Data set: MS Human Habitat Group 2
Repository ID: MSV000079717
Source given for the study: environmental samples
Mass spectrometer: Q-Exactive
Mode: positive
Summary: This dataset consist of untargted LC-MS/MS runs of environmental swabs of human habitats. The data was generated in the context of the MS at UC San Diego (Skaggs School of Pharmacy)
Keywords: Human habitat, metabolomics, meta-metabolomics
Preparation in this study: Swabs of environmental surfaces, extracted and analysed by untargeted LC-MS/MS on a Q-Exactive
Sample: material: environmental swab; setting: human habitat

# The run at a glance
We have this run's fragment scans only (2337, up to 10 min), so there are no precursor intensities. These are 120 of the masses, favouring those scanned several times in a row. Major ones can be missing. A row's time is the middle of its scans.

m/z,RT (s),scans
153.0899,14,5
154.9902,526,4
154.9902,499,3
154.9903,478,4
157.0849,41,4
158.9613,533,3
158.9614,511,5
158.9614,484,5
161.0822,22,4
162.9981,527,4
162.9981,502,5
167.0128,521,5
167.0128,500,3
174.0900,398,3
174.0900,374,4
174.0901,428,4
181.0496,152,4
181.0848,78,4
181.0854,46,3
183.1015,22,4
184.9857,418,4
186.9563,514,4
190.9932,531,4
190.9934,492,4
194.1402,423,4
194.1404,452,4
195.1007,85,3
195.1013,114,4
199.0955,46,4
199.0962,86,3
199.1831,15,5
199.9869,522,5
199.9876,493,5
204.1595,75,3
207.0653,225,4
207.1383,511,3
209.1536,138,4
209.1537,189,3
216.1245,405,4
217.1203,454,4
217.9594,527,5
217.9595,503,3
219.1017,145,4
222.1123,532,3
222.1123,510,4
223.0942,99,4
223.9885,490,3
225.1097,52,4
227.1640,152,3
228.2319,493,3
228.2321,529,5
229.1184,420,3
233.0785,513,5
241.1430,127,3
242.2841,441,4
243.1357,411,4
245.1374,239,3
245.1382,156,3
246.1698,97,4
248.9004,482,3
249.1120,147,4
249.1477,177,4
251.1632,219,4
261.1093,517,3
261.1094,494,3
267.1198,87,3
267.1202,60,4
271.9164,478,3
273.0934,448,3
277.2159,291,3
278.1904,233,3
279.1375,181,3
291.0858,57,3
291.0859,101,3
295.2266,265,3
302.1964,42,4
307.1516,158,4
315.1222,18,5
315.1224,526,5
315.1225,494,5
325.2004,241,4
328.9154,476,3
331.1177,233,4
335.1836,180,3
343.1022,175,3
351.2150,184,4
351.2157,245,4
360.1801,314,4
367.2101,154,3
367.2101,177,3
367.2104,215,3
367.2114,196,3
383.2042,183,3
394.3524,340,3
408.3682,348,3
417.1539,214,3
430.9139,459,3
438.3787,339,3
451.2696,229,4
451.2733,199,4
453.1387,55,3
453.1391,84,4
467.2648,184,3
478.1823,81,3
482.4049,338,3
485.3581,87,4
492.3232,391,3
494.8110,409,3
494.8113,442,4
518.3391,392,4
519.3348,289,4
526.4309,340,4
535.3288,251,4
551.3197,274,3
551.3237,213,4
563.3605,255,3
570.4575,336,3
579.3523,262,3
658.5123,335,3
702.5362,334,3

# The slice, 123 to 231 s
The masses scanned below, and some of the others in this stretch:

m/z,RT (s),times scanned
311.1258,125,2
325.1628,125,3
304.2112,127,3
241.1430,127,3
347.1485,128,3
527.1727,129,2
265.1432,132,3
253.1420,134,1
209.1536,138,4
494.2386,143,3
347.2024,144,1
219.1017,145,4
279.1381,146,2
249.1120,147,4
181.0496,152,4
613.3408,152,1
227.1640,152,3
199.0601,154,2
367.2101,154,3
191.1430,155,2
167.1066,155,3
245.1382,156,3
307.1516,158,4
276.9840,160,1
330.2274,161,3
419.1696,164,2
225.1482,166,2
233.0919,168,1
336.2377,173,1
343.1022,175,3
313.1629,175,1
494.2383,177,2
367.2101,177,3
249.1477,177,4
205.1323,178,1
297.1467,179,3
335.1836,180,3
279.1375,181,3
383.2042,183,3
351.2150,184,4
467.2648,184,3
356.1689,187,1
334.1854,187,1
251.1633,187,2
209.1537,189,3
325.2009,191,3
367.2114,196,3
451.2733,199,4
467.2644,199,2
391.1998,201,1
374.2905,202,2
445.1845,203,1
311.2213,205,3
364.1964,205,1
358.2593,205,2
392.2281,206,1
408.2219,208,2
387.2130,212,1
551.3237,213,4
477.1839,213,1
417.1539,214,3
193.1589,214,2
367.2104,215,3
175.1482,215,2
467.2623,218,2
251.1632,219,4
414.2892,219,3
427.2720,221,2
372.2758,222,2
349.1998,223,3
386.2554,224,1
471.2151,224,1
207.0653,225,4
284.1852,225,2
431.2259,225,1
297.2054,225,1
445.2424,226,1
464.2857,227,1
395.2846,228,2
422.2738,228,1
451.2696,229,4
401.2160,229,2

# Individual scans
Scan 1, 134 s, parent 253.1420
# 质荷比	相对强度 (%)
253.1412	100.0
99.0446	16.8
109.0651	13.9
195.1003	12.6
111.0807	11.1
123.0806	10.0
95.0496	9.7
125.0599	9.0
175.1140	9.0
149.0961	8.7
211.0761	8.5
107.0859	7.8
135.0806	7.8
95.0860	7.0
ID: Low-mass fragments fit 125.0599 C7H9O2+, 111.0807 C7H11O+, 109.0651 C7H9O+, 107.0859 C8H11+, 99.0446 C5H7O2+, 95.0860 C7H11+, 95.0496 C6H7O+.

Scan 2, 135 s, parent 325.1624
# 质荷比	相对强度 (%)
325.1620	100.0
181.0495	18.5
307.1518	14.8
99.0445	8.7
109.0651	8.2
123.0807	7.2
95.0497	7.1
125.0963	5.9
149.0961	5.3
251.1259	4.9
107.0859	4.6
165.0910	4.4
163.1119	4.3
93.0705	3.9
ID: Ion C15H26NaO6+, likely [M+Na]+ of C15H26O6; structure open. A better scan would help confirm this.
Annotated peaks:
325.1620 = C15H26NaO6+ (precursor)
307.1518 = C15H24NaO5+ loss of H2O
251.1259 = C12H20NaO4+ loss of C3H6O2
165.0910 = C10H13O2+
163.1119 = C11H15O+
109.0651 = C7H9O+
107.0859 = C8H11+
99.0445 = C5H7O2+
95.0497 = C6H7O+
93.0705 = C7H9+

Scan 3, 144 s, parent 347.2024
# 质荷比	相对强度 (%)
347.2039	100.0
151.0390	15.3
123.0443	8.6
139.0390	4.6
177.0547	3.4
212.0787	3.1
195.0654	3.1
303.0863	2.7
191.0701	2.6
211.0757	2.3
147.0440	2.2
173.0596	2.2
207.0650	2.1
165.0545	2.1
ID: Low-mass fragments fit 139.0390 C7H7O3+, 123.0443 C7H7O2+.

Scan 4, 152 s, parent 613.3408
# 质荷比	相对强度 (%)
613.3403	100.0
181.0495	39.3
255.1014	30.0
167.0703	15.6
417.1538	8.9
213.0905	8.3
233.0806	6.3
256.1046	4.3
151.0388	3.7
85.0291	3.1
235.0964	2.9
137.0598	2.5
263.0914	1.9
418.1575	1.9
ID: Tentatively HO-PEG13-OH, OCCOCCOCCOCCOCCOCCOCCOCCOCCOCCOCCOCCOCCO or a related isomer (C26H54O14, [M+Na]+). This ion alone may not settle the call.
Annotated peaks:
613.3403 = C26H54NaO14+ (precursor)
263.0914 = C14H15O5+
255.1014 = C16H15O3+
235.0964 = C13H15O4+
233.0806 = C13H13O4+
213.0905 = C14H13O2+
181.0495 = C9H9O4+
167.0703 = C9H11O3+
151.0388 = C8H7O3+
137.0598 = C8H9O2+
85.0291 = C4H5O2+

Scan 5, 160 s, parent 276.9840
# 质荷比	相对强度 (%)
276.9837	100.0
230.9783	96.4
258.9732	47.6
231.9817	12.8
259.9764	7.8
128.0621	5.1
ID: Mass differences fit H2O to 258.9732, CH2O2 to 230.9783. Tentative formulas, best first: C9H9O6S2+, score 0.08.

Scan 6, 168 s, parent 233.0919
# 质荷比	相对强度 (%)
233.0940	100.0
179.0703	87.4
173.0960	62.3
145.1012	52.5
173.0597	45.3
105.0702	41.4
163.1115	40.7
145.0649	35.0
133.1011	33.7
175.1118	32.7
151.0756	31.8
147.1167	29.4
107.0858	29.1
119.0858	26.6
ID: Low-mass fragments fit 145.1012 C11H13+, 133.1011 C10H13+, 119.0858 C9H11+, 107.0858 C8H11+, 105.0702 C8H9+.

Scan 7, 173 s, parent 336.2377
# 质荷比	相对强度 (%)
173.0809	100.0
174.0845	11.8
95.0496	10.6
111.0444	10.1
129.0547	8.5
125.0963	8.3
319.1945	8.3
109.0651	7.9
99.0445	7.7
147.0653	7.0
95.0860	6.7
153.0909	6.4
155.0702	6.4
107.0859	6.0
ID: Ion C16H34NO6+, likely [M+NH4]+ of C16H30O6; structure open.
Annotated peaks:
173.0809 = C8H13O4+
155.0702 = C8H11O3+
153.0909 = C9H13O2+
147.0653 = C6H11O4+
129.0547 = C6H9O3+
111.0444 = C6H7O2+
109.0651 = C7H9O+
107.0859 = C8H11+
99.0445 = C5H7O2+
95.0860 = C7H11+
95.0496 = C6H7O+

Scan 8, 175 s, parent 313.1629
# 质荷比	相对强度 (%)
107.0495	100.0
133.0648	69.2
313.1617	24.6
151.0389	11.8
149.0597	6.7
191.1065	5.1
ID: Ion C14H26NaO6+, likely [M+Na]+ of C14H26O6; structure open. Class: Fatty Acyls. This ion alone may not settle the call.
Annotated peaks:
313.1617 = C14H26NaO6+ (precursor)
191.1065 = C12H15O2+
151.0389 = C8H7O3+
149.0597 = C9H9O2+
133.0648 = C9H9O+
107.0495 = C7H7O+

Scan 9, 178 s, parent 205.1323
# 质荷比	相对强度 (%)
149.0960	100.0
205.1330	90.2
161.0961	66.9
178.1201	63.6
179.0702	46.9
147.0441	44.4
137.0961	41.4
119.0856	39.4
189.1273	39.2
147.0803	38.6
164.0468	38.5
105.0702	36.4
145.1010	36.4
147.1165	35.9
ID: Best ion formula, uncertain: C12H17N2O+. This spectrum alone may not be enough to confirm it.
Annotated peaks:
205.1330 = C12H17N2O+ (precursor)
161.0961 = C11H13O+ loss of CH4N2
147.1165 = C11H15+ loss of CH2N2O
147.0803 = C10H11O+ loss of C2H6N2
145.1010 = C11H13+ loss of CH4N2O
137.0961 = C9H13O+ loss of C3H4N2
119.0856 = C9H11+ loss of C3H6N2O
105.0702 = C8H9+

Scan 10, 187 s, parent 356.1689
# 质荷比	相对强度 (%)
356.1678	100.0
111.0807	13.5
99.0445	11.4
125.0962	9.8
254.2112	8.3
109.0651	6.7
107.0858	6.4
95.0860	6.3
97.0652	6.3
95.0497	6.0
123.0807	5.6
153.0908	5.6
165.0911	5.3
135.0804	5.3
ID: Best ion formula, uncertain: C15H27NNaO7+. This ion alone may not settle the call.
Annotated peaks:
356.1678 = C15H27NNaO7+ (precursor)
165.0911 = C10H13O2+
153.0908 = C9H13O2+
111.0807 = C7H11O+
109.0651 = C7H9O+
107.0858 = C8H11+
99.0445 = C5H7O2+
97.0652 = C6H9O+
95.0860 = C7H11+
95.0497 = C6H7O+

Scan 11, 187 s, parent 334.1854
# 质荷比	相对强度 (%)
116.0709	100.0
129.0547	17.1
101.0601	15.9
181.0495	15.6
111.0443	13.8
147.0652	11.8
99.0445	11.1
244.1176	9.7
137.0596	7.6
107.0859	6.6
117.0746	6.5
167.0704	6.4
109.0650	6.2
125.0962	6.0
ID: Best ion formula, uncertain: C15H28NO7+.
Annotated peaks:
244.1176 = C11H18NO5+ loss of C4H10O2
181.0495 = C9H9O4+
167.0704 = C9H11O3+
147.0652 = C6H11O4+
137.0596 = C8H9O2+
129.0547 = C6H9O3+
111.0443 = C6H7O2+
109.0650 = C7H9O+
107.0859 = C8H11+
101.0601 = C5H9O2+
99.0445 = C5H7O2+

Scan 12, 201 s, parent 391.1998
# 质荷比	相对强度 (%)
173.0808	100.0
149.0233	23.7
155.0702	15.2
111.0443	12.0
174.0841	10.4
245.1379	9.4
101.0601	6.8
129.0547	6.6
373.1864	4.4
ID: Low-mass fragments fit 129.0547 C6H9O3+, 111.0443 C6H7O2+, 101.0601 C5H9O2+.

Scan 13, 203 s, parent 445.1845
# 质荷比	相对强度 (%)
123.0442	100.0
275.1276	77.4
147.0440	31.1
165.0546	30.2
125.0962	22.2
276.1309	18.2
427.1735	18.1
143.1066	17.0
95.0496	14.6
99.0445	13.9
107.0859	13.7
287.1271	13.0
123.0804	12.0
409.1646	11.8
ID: Mass differences fit H2O to 427.1735, 2 H2O to 409.1646. Low-mass fragments fit 143.1066 C8H15O2+, 123.0442 C7H7O2+, 107.0859 C8H11+, 99.0445 C5H7O2+, 95.0496 C6H7O+. Tentative formulas, best first: C18H30N4O7P+, score 0.10.

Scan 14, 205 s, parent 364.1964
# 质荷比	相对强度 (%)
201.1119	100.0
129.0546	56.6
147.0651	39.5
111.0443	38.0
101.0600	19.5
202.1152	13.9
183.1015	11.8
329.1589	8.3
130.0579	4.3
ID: [M+NH4]+ of C16H26O8; best candidate, uncertain: 6-[4-(5-carboxypentanoyloxy)butoxy]-6-oxohexanoic acid, O=C(O)CCCCC(=O)OCCCCOC(=O)CCCCC(=O)O. Class: Carboxylic acids and derivatives.
Possible structures for C16H26O8 [M+NH4]+ (probability):
6-[4-(5-carboxypentanoyloxy)butoxy]-6-oxohexanoic acid, O=C(O)CCCCC(=O)OCCCCOC(=O)CCCCC(=O)O (0.63)
6-[3-(5-carboxypentanoyloxy)butoxy]-6-oxohexanoic acid, CC(CCOC(=O)CCCCC(=O)O)OC(=O)CCCCC(=O)O (0.15)
other (0.22)
Annotated peaks:
329.1589 = C16H25O7+ loss of H2O + NH3
201.1119 = C10H17O4+
183.1015 = C10H15O3+
147.0651 = C6H11O4+
129.0546 = C6H9O3+
111.0443 = C6H7O2+
101.0600 = C5H9O2+

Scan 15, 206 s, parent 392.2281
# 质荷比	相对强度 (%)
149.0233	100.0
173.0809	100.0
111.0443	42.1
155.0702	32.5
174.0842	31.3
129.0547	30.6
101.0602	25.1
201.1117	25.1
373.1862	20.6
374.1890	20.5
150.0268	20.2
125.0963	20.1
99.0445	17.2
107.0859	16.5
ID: Low-mass fragments fit 129.0547 C6H9O3+, 111.0443 C6H7O2+, 107.0859 C8H11+, 101.0602 C5H9O2+, 99.0445 C5H7O2+.

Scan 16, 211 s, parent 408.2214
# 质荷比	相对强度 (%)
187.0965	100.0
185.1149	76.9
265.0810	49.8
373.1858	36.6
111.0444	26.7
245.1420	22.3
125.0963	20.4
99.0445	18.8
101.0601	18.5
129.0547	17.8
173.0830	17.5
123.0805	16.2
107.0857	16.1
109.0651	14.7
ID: Best ion formula, uncertain: C18H34NO9+. A better scan would help confirm this.
Annotated peaks:
373.1858 = C18H29O8+ loss of H2O + NH3
245.1420 = C15H19NO2+•
187.0965 = C9H15O4+
173.0830 = C11H11NO+•
129.0547 = C6H9O3+
111.0444 = C6H7O2+
109.0651 = C7H9O+
107.0857 = C8H11+
101.0601 = C5H9O2+
99.0445 = C5H7O2+

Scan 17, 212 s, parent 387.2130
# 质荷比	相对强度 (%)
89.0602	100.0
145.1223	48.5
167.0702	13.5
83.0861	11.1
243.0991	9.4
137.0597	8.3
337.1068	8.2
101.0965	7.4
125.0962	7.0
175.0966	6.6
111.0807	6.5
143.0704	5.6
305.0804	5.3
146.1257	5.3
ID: Ion C16H36O8P+, likely [M+H]+ of C16H35O8P; structure open.
Possible structures for C16H35O8P [M+H]+ (probability):
bis[2-(2-butoxyethoxy)ethyl] hydrogen phosphate, CCCCOCCOCCOP(=O)(O)OCCOCCOCCCC (0.34)
other (0.66)
Annotated peaks:
243.0991 = C8H20O6P+
175.0966 = C8H15O4+
167.0702 = C9H11O3+
145.1223 = C8H17O2+
143.0704 = C7H11O3+
137.0597 = C8H9O2+
111.0807 = C7H11O+
101.0965 = C6H13O+
89.0602 = C4H9O2+
83.0861 = C6H11+

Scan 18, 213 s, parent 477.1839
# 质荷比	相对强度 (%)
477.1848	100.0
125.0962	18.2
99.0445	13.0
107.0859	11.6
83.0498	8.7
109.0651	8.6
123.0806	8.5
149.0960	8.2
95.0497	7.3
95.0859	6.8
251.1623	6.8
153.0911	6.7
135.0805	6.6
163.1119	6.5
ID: Low-mass fragments fit 163.1119 C11H15O+, 109.0651 C7H9O+, 107.0859 C8H11+, 99.0445 C5H7O2+, 95.0859 C7H11+, 95.0497 C6H7O+, 83.0498 C5H7O+. Tentative formulas, best first: C27H29N2O4S+, score 0.16.

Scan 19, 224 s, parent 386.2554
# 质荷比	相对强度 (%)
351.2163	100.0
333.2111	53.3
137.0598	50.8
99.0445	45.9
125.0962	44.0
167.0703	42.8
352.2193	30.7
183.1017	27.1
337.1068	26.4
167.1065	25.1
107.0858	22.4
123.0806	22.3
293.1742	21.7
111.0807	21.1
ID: Low-mass fragments fit 111.0807 C7H11O+, 107.0858 C8H11+, 99.0445 C5H7O2+.

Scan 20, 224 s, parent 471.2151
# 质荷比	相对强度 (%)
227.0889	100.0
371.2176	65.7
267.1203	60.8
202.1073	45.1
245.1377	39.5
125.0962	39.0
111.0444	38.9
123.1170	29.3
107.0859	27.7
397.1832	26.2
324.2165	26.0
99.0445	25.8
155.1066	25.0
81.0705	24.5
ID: Low-mass fragments fit 123.1170 C9H15+, 111.0444 C6H7O2+, 107.0859 C8H11+, 99.0445 C5H7O2+, 81.0705 C6H9+.

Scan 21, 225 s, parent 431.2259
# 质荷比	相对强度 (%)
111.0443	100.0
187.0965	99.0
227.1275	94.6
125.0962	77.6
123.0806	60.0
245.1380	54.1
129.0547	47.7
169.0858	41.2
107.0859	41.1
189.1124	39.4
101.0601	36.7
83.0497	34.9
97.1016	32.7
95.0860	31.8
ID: Best ion formula, uncertain: C21H35O9+.
Annotated peaks:
245.1380 = C12H21O5+
227.1275 = C12H19O4+
189.1124 = C9H17O4+
187.0965 = C9H15O4+
169.0858 = C9H13O3+
129.0547 = C6H9O3+
111.0443 = C6H7O2+
107.0859 = C8H11+
101.0601 = C5H9O2+
97.1016 = C7H13+
95.0860 = C7H11+
83.0497 = C5H7O+

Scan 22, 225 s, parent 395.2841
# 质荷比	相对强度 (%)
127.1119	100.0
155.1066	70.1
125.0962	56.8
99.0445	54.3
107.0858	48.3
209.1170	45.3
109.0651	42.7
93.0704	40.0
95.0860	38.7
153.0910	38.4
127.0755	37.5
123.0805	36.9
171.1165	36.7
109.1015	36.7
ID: Low-mass fragments fit 171.1165 C13H15+, 127.1119 C8H15O+, 127.0755 C7H11O2+, 109.1015 C8H13+, 109.0651 C7H9O+, 107.0858 C8H11+, 99.0445 C5H7O2+, 95.0860 C7H11+, 93.0704 C7H9+.

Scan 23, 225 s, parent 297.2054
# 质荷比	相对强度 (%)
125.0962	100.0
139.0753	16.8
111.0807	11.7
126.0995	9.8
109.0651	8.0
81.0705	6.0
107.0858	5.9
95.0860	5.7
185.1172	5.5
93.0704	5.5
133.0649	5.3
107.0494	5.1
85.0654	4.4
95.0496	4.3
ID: Best ion formula, uncertain: C17H29O4+.
Annotated peaks:
185.1172 = C10H17O3+
139.0753 = C8H11O2+
133.0649 = C9H9O+
111.0807 = C7H11O+
109.0651 = C7H9O+
107.0858 = C8H11+
107.0494 = C7H7O+
95.0860 = C7H11+
95.0496 = C6H7O+
93.0704 = C7H9+
85.0654 = C5H9O+
81.0705 = C6H9+

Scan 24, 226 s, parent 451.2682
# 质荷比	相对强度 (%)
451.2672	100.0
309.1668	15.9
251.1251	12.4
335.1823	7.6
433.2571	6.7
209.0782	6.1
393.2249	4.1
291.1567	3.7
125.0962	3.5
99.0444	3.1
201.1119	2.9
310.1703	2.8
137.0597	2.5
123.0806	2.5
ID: Mass differences fit H2O to 433.2571. Low-mass fragments fit 99.0444 C5H7O2+. Tentative formulas, best first: C23H40NaO7+, score 0.27.

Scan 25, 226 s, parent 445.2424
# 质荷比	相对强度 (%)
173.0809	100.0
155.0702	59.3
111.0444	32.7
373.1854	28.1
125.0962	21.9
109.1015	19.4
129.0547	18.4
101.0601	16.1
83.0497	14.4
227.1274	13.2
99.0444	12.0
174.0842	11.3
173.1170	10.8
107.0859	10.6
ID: Best ion formula, uncertain: C22H37O9+. A better scan would help confirm this.
Annotated peaks:
373.1854 = C18H29O8+ loss of C4H8O
227.1274 = C12H19O4+
173.1170 = C9H17O3+
173.0809 = C8H13O4+
155.0702 = C8H11O3+
129.0547 = C6H9O3+
111.0444 = C6H7O2+
109.1015 = C8H13+
107.0859 = C8H11+
101.0601 = C5H9O2+
99.0444 = C5H7O2+
83.0497 = C5H7O+

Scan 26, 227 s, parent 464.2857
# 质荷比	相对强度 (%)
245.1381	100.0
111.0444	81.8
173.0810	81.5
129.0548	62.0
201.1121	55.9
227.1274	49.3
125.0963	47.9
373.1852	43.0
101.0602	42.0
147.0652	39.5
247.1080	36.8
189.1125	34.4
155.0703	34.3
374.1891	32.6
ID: Best ion formula, uncertain: C22H42NO9+.
Annotated peaks:
245.1381 = C12H21O5+
227.1274 = C12H19O4+
201.1121 = C10H17O4+
189.1125 = C9H17O4+
173.0810 = C8H13O4+
155.0703 = C8H11O3+
147.0652 = C6H11O4+
129.0548 = C6H9O3+
111.0444 = C6H7O2+
101.0602 = C5H9O2+

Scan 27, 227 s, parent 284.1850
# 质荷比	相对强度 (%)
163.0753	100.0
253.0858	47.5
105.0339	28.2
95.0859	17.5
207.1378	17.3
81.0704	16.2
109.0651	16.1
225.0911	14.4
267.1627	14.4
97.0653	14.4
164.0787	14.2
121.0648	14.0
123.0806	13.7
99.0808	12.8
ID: Ion C15H26NO4+, likely [M+NH4]+ of C15H22O4; structure open.
Annotated peaks:
207.1378 = C13H19O2+ loss of C2H7NO2
121.0648 = C8H9O+
109.0651 = C7H9O+
105.0339 = C7H5O+
99.0808 = C6H11O+
97.0653 = C6H9O+
95.0859 = C7H11+
81.0704 = C6H9+

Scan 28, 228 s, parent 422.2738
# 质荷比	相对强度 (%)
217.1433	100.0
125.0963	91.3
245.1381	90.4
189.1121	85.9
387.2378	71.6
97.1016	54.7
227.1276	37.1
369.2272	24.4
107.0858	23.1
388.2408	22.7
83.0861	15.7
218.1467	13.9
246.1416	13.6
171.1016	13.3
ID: Best ion formula, uncertain: C20H40NO8+.
Annotated peaks:
387.2378 = C20H35O7+ loss of H2O + NH3
369.2272 = C20H33O6+ loss of 2 H2O + NH3
245.1381 = C12H21O5+
227.1276 = C12H19O4+
217.1433 = C11H21O4+
189.1121 = C9H17O4+
171.1016 = C9H15O3+
107.0858 = C8H11+
97.1016 = C7H13+
83.0861 = C6H11+

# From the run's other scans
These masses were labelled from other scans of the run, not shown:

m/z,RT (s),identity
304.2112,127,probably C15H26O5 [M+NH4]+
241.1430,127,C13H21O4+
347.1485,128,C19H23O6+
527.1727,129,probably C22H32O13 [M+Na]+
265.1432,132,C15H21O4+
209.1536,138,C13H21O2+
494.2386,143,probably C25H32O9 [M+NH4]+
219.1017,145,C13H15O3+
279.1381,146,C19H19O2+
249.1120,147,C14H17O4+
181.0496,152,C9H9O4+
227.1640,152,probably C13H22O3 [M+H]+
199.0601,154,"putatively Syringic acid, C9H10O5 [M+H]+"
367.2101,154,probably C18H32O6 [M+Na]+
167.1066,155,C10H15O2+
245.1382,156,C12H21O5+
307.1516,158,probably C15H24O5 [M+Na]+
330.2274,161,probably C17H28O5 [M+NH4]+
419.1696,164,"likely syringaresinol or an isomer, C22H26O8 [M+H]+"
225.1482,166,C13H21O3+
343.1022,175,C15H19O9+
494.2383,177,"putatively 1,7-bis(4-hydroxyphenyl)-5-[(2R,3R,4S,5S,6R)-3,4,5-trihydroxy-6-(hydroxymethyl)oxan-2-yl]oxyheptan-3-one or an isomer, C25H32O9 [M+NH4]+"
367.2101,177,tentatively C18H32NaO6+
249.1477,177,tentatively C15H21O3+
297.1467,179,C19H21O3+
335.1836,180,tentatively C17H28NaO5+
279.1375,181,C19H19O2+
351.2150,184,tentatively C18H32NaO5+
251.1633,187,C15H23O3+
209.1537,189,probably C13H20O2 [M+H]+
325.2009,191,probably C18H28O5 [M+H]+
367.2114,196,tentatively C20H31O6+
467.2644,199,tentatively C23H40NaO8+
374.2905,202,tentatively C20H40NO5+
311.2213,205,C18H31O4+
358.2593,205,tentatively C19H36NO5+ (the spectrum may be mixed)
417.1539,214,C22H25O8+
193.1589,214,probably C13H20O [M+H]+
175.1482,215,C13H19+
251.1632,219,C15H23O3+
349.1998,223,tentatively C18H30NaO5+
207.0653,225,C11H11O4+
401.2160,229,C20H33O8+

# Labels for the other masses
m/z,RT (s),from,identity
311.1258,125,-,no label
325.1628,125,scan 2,probably C15H26O6 [M+Na]+
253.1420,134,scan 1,no label
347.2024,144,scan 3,no label
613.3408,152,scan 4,"tentatively HO-PEG13-OH or an isomer, C26H54O14 [M+Na]+, usually a lab contaminant"
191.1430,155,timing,probably [M+H-2H2O]+ of the molecule that gives 227.1640 (C13H22O3)
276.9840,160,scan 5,no label
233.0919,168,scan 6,no label
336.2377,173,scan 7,probably C16H30O6 [M+NH4]+
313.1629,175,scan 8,probably C14H26O6 [M+Na]+
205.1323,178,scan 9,tentatively C12H17N2O+
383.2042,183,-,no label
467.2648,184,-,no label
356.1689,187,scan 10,tentatively C15H27NNaO7+
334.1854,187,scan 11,tentatively C15H28NO7+
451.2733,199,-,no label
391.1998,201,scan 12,no label
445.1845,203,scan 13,no label
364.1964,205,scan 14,"tentatively 6-[4-(5-carboxypentanoyloxy)butoxy]-6-oxohexanoic acid, C16H26O8 [M+NH4]+, usually a lab contaminant"
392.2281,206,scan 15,no label
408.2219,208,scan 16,tentatively C18H34NO9+
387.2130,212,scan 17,probably C16H35O8P [M+H]+
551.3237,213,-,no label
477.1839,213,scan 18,no label
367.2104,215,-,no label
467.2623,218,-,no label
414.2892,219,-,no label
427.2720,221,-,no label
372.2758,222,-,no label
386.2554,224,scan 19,no label
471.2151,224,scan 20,no label
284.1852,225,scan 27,probably C15H22O4 [M+NH4]+
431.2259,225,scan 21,tentatively C21H35O9+
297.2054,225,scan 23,tentatively C17H29O4+
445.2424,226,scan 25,tentatively C22H37O9+
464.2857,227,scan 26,tentatively C22H42NO9+
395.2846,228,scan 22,no label
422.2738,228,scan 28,tentatively C20H40NO8+
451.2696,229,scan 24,no label

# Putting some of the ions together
- At 152 s, 2 masses probably come from one molecule, C13H22O3: 227.1640 [M+H]+ and 191.1430 [M+H-2H2O]+.